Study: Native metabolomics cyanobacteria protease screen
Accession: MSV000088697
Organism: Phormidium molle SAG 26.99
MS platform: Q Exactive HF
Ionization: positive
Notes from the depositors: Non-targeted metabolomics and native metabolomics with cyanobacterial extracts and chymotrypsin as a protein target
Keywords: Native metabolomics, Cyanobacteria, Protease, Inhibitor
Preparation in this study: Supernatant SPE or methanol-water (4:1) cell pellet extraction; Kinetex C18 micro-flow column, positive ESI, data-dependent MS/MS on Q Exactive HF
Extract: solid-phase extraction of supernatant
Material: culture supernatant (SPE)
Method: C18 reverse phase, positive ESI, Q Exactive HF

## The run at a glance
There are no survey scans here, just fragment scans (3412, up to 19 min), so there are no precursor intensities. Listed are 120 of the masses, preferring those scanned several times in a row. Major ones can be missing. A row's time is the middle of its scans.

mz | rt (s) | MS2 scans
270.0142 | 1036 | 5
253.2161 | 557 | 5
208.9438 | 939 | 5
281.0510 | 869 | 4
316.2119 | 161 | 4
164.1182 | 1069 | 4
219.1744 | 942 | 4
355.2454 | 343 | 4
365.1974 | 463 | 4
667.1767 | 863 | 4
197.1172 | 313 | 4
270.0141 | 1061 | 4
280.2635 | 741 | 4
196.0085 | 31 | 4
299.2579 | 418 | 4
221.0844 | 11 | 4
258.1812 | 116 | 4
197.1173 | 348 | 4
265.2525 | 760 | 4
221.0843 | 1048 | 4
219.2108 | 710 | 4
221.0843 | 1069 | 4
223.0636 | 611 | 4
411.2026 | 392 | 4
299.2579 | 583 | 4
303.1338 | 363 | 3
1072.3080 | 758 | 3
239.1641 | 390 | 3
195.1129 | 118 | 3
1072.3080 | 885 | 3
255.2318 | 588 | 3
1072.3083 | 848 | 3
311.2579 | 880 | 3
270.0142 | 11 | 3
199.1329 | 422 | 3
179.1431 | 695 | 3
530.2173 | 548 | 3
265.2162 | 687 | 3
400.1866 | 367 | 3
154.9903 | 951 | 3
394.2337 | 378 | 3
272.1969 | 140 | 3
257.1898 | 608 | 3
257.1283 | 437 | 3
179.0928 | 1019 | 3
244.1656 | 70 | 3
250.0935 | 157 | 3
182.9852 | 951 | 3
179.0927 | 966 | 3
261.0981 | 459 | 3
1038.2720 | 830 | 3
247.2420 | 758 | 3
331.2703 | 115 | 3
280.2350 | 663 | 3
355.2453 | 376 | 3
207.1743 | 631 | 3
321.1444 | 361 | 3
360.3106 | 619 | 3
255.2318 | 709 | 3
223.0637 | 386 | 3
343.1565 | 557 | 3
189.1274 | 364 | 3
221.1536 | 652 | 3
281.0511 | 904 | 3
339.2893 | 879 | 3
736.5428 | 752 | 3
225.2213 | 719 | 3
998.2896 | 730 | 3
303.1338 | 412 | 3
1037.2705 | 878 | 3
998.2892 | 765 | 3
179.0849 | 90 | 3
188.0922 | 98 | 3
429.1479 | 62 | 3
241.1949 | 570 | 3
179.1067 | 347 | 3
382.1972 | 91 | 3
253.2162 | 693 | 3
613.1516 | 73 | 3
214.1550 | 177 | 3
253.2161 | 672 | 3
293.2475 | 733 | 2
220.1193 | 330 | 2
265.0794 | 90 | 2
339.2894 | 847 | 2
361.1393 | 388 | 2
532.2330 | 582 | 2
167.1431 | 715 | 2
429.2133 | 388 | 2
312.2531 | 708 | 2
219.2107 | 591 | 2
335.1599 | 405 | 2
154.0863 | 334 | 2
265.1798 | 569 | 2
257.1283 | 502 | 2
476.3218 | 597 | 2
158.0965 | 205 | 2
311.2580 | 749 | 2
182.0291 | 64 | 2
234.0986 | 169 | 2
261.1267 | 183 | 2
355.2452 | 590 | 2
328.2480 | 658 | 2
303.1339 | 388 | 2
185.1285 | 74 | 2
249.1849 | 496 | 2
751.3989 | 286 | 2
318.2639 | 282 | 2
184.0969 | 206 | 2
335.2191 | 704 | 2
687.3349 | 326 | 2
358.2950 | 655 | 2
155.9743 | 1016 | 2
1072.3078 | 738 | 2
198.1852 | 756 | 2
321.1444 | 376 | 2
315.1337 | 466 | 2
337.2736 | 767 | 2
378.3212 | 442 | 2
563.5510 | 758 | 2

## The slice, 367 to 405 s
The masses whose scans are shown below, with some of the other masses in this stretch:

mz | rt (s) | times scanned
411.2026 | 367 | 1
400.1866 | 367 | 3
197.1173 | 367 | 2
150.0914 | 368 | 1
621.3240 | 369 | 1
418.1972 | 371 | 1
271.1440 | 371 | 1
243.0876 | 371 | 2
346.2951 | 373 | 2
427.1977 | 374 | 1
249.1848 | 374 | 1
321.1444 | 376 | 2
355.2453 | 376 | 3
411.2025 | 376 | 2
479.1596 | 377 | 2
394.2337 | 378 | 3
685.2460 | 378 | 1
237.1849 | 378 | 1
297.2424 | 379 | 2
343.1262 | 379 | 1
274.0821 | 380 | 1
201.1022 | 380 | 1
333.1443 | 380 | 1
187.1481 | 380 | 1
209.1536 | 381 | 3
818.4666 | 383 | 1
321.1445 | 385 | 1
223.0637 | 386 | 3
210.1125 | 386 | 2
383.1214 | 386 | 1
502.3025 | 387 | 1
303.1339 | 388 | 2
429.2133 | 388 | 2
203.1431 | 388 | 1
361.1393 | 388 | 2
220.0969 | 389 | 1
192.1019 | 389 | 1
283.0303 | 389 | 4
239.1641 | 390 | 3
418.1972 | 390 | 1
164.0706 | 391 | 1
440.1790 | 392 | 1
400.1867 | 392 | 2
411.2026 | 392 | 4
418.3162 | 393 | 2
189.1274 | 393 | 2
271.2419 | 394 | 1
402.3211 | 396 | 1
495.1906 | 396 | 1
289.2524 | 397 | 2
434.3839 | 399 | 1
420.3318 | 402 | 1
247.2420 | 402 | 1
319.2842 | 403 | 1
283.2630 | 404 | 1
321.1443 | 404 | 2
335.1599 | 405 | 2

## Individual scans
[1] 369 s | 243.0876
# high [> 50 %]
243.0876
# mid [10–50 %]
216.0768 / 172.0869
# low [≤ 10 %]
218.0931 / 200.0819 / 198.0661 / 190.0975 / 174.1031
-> Level 2: lumichrome | C12H10N4O2 | [M+H]+ | n1c(O)nc(O)c2nc3cc(C)c(C)cc3nc12.
Assigned peaks:
- 172.0869 C10H10N3+ loss of C2HNO2
- 198.0661 C11H8N3O+ loss of CH3NO
- 200.0819 C11H10N3O+ loss of HNCO
- 216.0768 C11H10N3O2+ loss of HCN
- 243.0876 C12H11N4O2+ (precursor)

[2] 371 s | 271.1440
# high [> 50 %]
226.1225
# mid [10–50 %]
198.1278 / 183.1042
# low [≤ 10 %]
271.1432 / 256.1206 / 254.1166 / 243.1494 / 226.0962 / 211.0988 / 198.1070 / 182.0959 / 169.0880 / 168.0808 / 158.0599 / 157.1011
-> Likely formula C16H18N2O2 ([M+H]+, ion C16H19N2O2+). Confidence 0.90.
Ranked candidates for C16H18N2O2 [M+H]+:
- CC1=CC(C)(C)N2C(=O)C(NC=O)c3cc(C)cc1c32: 0.07
- CC(=CCc1ccc2c(c1)NC(=O)C2=C(C)C)C(N)=O: 0.07
- CC1=CC(C)(C)N2C(=O)C(NC=O)c3c(C)ccc1c32: 0.07
- something else: 0.79
Assigned peaks:
- 168.0808 C12H10N+
- 183.1042 C13H13N+•
- 198.1278 C14H16N+ loss of C2H3NO2
- 226.1225 C15H16NO+ loss of CH3NO
- 243.1494 C15H19N2O+ loss of CO
- 271.1432 C16H19N2O2+ (precursor)

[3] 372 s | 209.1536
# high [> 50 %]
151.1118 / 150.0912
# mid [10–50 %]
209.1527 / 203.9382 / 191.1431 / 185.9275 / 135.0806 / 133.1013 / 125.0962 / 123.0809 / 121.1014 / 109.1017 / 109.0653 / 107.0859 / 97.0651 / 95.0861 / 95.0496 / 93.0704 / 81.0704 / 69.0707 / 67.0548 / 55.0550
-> Likely formula C13H20O2 ([M+H]+, ion C13H21O2+). Confidence 0.82.
Assigned peaks:
- 55.0550 C4H7+
- 67.0548 C5H7+
- 69.0707 C5H9+
- 81.0704 C6H9+
- 93.0704 C7H9+
- 95.0496 C6H7O+
- 95.0861 C7H11+
- 97.0651 C6H9O+
- 107.0859 C8H11+
- 109.0653 C7H9O+
- 109.1017 C8H13+
- 121.1014 C9H13+ loss of C4H8O2
- 123.0809 C8H11O+ loss of C5H10O
- 125.0962 C8H13O+ loss of C5H8O
- 133.1013 C10H13+ loss of C3H8O2
- 135.0806 C9H11O+ loss of C4H10O
- 151.1118 C10H15O+ loss of C3H6O
- 191.1431 C13H19O+ loss of H2O
- 209.1527 C13H21O2+ (precursor)

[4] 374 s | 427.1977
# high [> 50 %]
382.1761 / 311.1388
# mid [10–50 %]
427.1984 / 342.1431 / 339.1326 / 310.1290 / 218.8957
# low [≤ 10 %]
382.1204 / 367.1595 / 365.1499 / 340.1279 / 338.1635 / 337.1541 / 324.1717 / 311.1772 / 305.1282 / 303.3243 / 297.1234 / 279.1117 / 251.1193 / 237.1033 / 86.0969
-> Best ion formula, uncertain: C22H27N4O5+. Confidence 0.56.
Ranked candidates for C22H26N4O5 [M+H]+:
- Cyanocycline A, COC1=C(C)C(=O)C2=C(C1=O)C(CO)N1C(C#N)C3CC4C(C1C2N1CCOC41)N3C: 0.44
- something else: 0.56
Assigned peaks:
- 86.0969 C5H12N+
- 237.1033 C15H13N2O+
- 251.1193 C16H15N2O+
- 297.1234 C17H17N2O3+
- 310.1290 C13H18N4O5+•
- 324.1717 C19H22N3O2+
- 365.1499 C21H21N2O4+ loss of CH6N2O
- 382.1761 C21H24N3O4+ loss of CH3NO
- 427.1984 C22H27N4O5+ (precursor)

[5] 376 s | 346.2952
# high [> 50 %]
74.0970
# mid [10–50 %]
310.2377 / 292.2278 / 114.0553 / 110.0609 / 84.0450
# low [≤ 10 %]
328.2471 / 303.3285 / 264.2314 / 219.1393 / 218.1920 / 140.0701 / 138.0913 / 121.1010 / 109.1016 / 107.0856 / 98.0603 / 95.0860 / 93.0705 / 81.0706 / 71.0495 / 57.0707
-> Best ion formula, uncertain: C19H40NO4+. Confidence 0.70.
Assigned peaks:
- 57.0707 C4H9+
- 74.0970 C4H12N+
- 81.0706 C6H9+
- 84.0450 C4H6NO+
- 95.0860 C7H11+
- 98.0603 C5H8NO+
- 110.0609 C6H8NO+
- 114.0553 C5H8NO2+

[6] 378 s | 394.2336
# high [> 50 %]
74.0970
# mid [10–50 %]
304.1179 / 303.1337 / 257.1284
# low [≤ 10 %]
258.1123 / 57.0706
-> By mass alone: 74.0970 C4H12N+. Tentative formulas, best first: C20H32N3O5+ 0.08.

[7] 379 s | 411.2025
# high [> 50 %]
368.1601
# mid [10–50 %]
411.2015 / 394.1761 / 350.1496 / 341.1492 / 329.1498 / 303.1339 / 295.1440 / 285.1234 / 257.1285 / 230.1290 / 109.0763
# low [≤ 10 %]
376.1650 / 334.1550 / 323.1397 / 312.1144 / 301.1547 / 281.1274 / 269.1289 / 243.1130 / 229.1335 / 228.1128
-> Likely formula C22H26N4O4 ([M+H]+, ion C22H27N4O4+). Confidence 0.77.
Assigned peaks:
- 109.0763 C6H9N2+
- 228.1128 C13H14N3O+
- 229.1335 C14H17N2O+
- 230.1290 C13H16N3O+
- 243.1130 C14H15N2O2+
- 257.1285 C15H17N2O2+
- 269.1289 C16H17N2O2+
- 285.1234 C16H17N2O3+
- 295.1440 C18H19N2O2+
- 301.1547 C17H21N2O3+
- 303.1339 C16H19N2O4+
- 312.1144 C20H14N3O+
- 323.1397 C19H19N2O3+ loss of C3H8N2O
- 329.1498 C18H21N2O4+ loss of C4H6N2
- 334.1550 C20H20N3O2+ loss of C2H7NO2
- 394.1761 C22H24N3O4+ loss of NH3
- 411.2015 C22H27N4O4+ (precursor)

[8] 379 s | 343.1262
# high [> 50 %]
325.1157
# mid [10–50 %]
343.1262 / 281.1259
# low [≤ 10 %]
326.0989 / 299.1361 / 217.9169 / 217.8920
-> Ion formula C16H20N2NaO5+; adduct and structure open. Another ion of the same compound would help confirm this.

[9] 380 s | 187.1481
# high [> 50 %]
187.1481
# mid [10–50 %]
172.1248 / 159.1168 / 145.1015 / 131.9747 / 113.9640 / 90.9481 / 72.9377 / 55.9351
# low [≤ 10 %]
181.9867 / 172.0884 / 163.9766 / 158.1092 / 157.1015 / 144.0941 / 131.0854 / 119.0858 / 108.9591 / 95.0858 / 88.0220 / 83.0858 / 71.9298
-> Best ion formula, uncertain: C14H19+. The call may need more than this one scan.

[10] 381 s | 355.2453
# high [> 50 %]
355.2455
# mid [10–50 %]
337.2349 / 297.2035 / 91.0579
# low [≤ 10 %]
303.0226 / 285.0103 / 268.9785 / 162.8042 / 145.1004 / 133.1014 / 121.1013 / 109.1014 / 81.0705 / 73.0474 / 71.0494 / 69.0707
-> Reads as siloxane background ion. Confidence 0.95.

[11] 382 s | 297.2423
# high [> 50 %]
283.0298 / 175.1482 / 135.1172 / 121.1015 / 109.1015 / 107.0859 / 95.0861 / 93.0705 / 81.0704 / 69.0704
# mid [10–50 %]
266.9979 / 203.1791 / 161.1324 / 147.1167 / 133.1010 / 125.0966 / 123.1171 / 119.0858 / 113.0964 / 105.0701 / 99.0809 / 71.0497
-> Likely formula C18H32O3 ([M+H]+, ion C18H33O3+). Confidence 0.92.
Assigned peaks:
- 69.0704 C5H9+
- 71.0497 C4H7O+
- 81.0704 C6H9+
- 93.0705 C7H9+
- 95.0861 C7H11+
- 99.0809 C6H11O+
- 105.0701 C8H9+
- 107.0859 C8H11+
- 109.1015 C8H13+
- 113.0964 C7H13O+
- 119.0858 C9H11+
- 121.1015 C9H13+
- 123.1171 C9H15+
- 125.0966 C8H13O+
- 133.1010 C10H13+
- 135.1172 C10H15+
- 147.1167 C11H15+
- 161.1324 C12H17+
- 203.1791 C15H23+

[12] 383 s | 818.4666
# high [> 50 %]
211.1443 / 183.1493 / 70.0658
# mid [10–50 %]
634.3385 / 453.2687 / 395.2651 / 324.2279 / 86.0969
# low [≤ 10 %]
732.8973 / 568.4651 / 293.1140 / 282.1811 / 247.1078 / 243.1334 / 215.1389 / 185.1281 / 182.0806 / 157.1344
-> By mass alone: 157.1344 C8H17N2O+, 86.0969 C5H12N+, 70.0658 C4H8N+. Often a marker: 86.0969 (leucine or isoleucine immonium), 70.0658 (proline immonium); isomers are possible.

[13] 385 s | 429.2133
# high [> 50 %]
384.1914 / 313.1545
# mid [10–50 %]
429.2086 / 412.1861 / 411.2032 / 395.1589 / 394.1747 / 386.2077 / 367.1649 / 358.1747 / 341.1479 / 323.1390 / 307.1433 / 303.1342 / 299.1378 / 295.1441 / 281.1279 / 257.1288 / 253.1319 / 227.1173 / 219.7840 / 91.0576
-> Best ion formula, uncertain: C22H29N4O5+.

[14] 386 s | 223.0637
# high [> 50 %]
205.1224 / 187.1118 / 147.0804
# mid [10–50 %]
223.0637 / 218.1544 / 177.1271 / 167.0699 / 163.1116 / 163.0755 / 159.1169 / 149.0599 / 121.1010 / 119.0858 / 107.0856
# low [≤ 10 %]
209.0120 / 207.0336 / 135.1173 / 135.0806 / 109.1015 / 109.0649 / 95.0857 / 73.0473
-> By mass alone: 147.0804 C10H11O+, 135.0806 C9H11O+, 119.0858 C9H11+, 109.0649 C7H9O+, 107.0856 C8H11+, 95.0857 C7H11+.

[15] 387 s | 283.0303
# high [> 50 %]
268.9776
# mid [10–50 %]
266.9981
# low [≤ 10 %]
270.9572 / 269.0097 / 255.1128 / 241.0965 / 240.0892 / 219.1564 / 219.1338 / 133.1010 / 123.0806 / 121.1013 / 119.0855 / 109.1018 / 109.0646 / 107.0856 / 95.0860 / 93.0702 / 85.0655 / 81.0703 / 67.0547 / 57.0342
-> Reads as inorganic or metal-containing ion. This scan alone may not settle the call. Confidence 0.78.

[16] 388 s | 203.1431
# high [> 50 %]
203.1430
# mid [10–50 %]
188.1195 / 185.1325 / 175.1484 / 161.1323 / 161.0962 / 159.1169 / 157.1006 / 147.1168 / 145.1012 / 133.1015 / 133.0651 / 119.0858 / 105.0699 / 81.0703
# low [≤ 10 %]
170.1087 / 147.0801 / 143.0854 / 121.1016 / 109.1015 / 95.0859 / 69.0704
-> Mass differences fit H2O to 185.1325, CO to 175.1484, C2H2O to 161.1323, C3H6 to 161.0962. By mass alone: 161.0962 C11H13O+, 159.1169 C12H15+, 147.1168 C11H15+, 145.1012 C11H13+, 143.0854 C11H11+, 133.1015 C10H13+, 121.1016 C9H13+, 119.0858 C9H11+, 109.1015 C8H13+, 105.0699 C8H9+, 95.0859 C7H11+, 81.0703 C6H9+, 69.0704 C5H9+.

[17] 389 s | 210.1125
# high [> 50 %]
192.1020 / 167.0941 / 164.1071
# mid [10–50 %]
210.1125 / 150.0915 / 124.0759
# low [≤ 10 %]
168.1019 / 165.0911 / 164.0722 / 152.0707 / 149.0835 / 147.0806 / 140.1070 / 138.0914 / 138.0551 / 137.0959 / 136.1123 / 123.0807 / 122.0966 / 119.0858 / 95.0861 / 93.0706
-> Ion formula C11H16NO3+; adduct and structure open. Confidence 1.00.
Assigned peaks:
- 95.0861 C7H11+
- 119.0858 C9H11+ loss of C2H5NO3
- 122.0966 C8H12N+ loss of C3H4O3
- 123.0807 C8H11O+ loss of C3H5NO2
- 124.0759 C7H10NO+ loss of C4H6O2
- 136.1123 C9H14N+ loss of C2H2O3
- 137.0959 C9H13O+ loss of C2H3NO2
- 138.0551 C7H8NO2+ loss of C4H8O
- 138.0914 C8H12NO+ loss of C3H4O2
- 150.0915 C9H12NO+ loss of C2H4O2
- 152.0707 C8H10NO2+ loss of C3H6O
- 164.1071 C10H14NO+ loss of CH2O2
- 165.0911 C10H13O2+ loss of CH3NO
- 167.0941 C9H13NO2+•
- 168.1019 C9H14NO2+ loss of C2H2O
- 192.1020 C11H14NO2+ loss of H2O
- 210.1125 C11H16NO3+ (precursor)

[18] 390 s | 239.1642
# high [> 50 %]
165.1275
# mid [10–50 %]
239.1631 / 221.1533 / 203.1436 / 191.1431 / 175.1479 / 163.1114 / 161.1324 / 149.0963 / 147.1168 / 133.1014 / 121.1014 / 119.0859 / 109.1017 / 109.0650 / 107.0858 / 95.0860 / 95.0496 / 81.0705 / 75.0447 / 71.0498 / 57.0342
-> Ion formula C14H23O3+; adduct and structure open. Confidence 0.99.
Assigned peaks:
- 57.0342 C3H5O+
- 71.0498 C4H7O+
- 75.0447 C3H7O2+
- 81.0705 C6H9+
- 95.0496 C6H7O+
- 95.0860 C7H11+
- 107.0858 C8H11+
- 109.0650 C7H9O+
- 109.1017 C8H13+
- 119.0859 C9H11+
- 121.1014 C9H13+
- 133.1014 C10H13+
- 147.1168 C11H15+ loss of C3H8O3
- 149.0963 C10H13O+ loss of C4H10O2
- 161.1324 C12H17+ loss of C2H6O3
- 163.1114 C11H15O+ loss of C3H8O2
- 165.1275 C11H17O+ loss of C3H6O2
- 175.1479 C13H19+ loss of CH2O2 + H2O
- 191.1431 C13H19O+ loss of CH4O2
- 203.1436 C14H19O+ loss of 2 H2O
- 221.1533 C14H21O2+ loss of H2O
- 239.1631 C14H23O3+ (precursor)

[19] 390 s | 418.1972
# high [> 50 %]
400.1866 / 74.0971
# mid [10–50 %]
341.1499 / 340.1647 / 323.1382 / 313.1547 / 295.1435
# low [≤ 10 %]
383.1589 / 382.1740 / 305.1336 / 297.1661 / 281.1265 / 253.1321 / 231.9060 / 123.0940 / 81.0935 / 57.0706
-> Best ion formula, uncertain: C21H28N3O6+. Another ion of the same compound would help confirm this. Confidence 0.90.
Assigned peaks:
- 57.0706 C4H9+
- 74.0971 C4H12N+
- 313.1547 C18H21N2O3+
- 340.1647 C16H24N2O6+•
- 341.1499 C19H21N2O4+ loss of C2H7NO2
- 400.1866 C21H26N3O5+ loss of H2O

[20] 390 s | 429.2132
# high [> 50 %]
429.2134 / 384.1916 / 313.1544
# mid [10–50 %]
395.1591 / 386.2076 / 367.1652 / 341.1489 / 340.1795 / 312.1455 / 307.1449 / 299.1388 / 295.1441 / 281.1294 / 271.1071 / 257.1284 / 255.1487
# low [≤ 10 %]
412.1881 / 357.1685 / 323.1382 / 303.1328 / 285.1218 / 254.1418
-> Best ion formula, uncertain: C22H29N4O5+.

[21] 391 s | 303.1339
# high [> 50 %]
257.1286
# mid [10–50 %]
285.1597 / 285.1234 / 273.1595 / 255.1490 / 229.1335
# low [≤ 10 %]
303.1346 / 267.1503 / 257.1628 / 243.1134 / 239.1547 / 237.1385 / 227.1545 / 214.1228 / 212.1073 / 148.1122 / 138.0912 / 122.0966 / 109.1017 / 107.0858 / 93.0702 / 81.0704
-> Best ion formula, uncertain: C16H19N2O4+. Another ion of the same compound would help confirm this. Confidence 0.51.
Assigned peaks:
- 229.1335 C14H17N2O+ loss of C2H2O3
- 243.1134 C14H15N2O2+ loss of C2H4O2
- 257.1286 C15H17N2O2+ loss of CH2O2
- 285.1234 C16H17N2O3+ loss of H2O
- 303.1346 C16H19N2O4+ (precursor)

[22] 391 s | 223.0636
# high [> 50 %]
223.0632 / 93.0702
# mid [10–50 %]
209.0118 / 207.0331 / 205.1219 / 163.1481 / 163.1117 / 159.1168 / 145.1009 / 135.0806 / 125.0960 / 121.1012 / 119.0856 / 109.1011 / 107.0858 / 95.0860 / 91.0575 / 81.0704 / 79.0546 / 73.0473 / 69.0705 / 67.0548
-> By mass alone: 135.0806 C9H11O+, 125.0960 C8H13O+, 119.0856 C9H11+, 107.0858 C8H11+, 95.0860 C7H11+, 93.0702 C7H9+, 81.0704 C6H9+, 79.0546 C6H7+, 69.0705 C5H9+, 67.0548 C5H7+.

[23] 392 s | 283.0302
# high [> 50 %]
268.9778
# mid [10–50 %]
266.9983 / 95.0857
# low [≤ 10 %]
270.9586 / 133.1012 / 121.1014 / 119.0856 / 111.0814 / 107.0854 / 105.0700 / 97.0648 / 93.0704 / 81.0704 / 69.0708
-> Reads as inorganic or metal-containing ion. This scan alone may not settle the call. Confidence 0.78.

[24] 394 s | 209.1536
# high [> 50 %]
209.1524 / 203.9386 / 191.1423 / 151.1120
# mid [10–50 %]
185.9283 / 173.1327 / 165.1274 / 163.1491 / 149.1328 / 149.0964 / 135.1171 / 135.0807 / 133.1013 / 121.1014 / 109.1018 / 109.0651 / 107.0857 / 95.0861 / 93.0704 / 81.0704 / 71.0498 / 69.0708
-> Mass differences fit 2 H2O to 173.1327, CH2O2 to 163.1491, C2H4O2 to 149.1328. By mass alone: 165.1274 C11H17O+, 151.1120 C10H15O+, 149.1328 C11H17+, 149.0964 C10H13O+, 135.1171 C10H15+, 135.0807 C9H11O+, 133.1013 C10H13+, 121.1014 C9H13+, 109.1018 C8H13+, 109.0651 C7H9O+, 107.0857 C8H11+, 95.0861 C7H11+, 93.0704 C7H9+, 81.0704 C6H9+, 71.0498 C4H7O+.

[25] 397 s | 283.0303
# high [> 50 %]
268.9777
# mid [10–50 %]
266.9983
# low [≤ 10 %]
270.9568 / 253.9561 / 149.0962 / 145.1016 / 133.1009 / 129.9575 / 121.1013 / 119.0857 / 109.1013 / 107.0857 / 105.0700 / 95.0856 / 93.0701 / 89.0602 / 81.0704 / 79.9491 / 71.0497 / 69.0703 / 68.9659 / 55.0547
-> Reads as inorganic or metal-containing ion. This scan alone may not settle the call. Confidence 0.78.

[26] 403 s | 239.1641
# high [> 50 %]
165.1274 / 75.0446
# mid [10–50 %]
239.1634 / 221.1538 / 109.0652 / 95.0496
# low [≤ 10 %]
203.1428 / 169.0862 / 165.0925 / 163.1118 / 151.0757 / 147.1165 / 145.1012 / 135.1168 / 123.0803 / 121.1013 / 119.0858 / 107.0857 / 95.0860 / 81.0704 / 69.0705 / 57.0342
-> Ion formula C14H23O3+; adduct and structure open. Confidence 0.99.
Assigned peaks:
- 57.0342 C3H5O+
- 75.0446 C3H7O2+
- 95.0496 C6H7O+
- 95.0860 C7H11+
- 107.0857 C8H11+
- 109.0652 C7H9O+
- 123.0803 C8H11O+
- 135.1168 C10H15+
- 147.1165 C11H15+ loss of C3H8O3
- 151.0757 C9H11O2+ loss of C5H12O
- 163.1118 C11H15O+ loss of C3H8O2
- 165.1274 C11H17O+ loss of C3H6O2
- 169.0862 C9H13O3+ loss of C5H10
- 221.1538 C14H21O2+ loss of H2O
- 239.1634 C14H23O3+ (precursor)

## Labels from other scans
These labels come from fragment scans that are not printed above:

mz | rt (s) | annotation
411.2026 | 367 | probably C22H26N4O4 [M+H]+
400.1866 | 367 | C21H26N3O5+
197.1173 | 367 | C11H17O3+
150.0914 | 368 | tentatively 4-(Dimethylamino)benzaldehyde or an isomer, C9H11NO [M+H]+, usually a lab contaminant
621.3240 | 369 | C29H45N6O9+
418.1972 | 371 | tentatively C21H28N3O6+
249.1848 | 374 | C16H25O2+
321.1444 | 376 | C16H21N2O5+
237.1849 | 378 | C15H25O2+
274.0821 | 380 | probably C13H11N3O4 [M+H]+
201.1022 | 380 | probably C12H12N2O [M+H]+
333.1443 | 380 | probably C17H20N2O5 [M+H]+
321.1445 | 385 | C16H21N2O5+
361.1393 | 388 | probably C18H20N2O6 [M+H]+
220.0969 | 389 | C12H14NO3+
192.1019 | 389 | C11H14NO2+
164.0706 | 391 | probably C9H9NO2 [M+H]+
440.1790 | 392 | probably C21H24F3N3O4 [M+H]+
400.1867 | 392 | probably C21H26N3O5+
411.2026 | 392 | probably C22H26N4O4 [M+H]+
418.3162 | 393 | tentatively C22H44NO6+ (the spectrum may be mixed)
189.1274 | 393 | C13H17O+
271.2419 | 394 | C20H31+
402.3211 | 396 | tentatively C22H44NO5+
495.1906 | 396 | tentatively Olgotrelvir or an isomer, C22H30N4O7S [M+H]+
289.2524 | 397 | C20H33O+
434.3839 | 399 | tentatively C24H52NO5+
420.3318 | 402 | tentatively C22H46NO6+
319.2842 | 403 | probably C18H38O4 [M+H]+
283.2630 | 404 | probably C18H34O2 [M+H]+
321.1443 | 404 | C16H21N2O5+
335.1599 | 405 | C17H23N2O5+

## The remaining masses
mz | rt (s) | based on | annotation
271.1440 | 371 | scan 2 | probably C16H18N2O2 [M+H]+
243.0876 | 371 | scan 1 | putatively lumichrome, C12H10N4O2 [M+H]+
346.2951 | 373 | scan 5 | tentatively C19H40NO4+
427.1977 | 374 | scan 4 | tentatively C22H27N4O5+
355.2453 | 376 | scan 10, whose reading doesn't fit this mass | not assigned
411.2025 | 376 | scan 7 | probably C22H26N4O4 [M+H]+
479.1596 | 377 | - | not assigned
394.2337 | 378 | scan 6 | not assigned
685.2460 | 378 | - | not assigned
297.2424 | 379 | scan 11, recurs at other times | probably C18H32O3 [M+H]+ (perhaps background, or a peak's tail)
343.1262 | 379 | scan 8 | probably C16H20N2NaO5+
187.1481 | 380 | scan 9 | tentatively C14H19+
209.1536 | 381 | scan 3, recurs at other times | probably C13H20O2 [M+H]+ (perhaps background, or a peak's tail)
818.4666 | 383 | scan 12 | not assigned
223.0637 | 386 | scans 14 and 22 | not assigned
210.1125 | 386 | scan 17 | C11H16NO3+
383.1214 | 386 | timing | probably [M+Na]+ of the molecule that gives 361.1393 (C18H20N2O6)
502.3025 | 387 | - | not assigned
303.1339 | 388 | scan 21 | tentatively C16H19N2O4+
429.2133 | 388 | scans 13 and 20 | tentatively C22H29N4O5+
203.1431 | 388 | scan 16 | not assigned
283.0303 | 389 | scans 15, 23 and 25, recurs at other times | probably an inorganic or metal-containing ion (perhaps background, or a peak's tail)
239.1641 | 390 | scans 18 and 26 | C14H23O3+
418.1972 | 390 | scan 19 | tentatively C21H28N3O6+
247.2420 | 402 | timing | probably [M+H-2H2O]+ of the molecule that gives 283.2630 (C18H34O2)

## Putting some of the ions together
- At 388 s, 2 masses probably come from one molecule, C18H20N2O6: 361.1393 [M+H]+ and 383.1214 [M+Na]+.
- At 404 s, 2 masses probably come from one molecule, C18H34O2: 283.2630 [M+H]+ and 247.2420 [M+H-2H2O]+.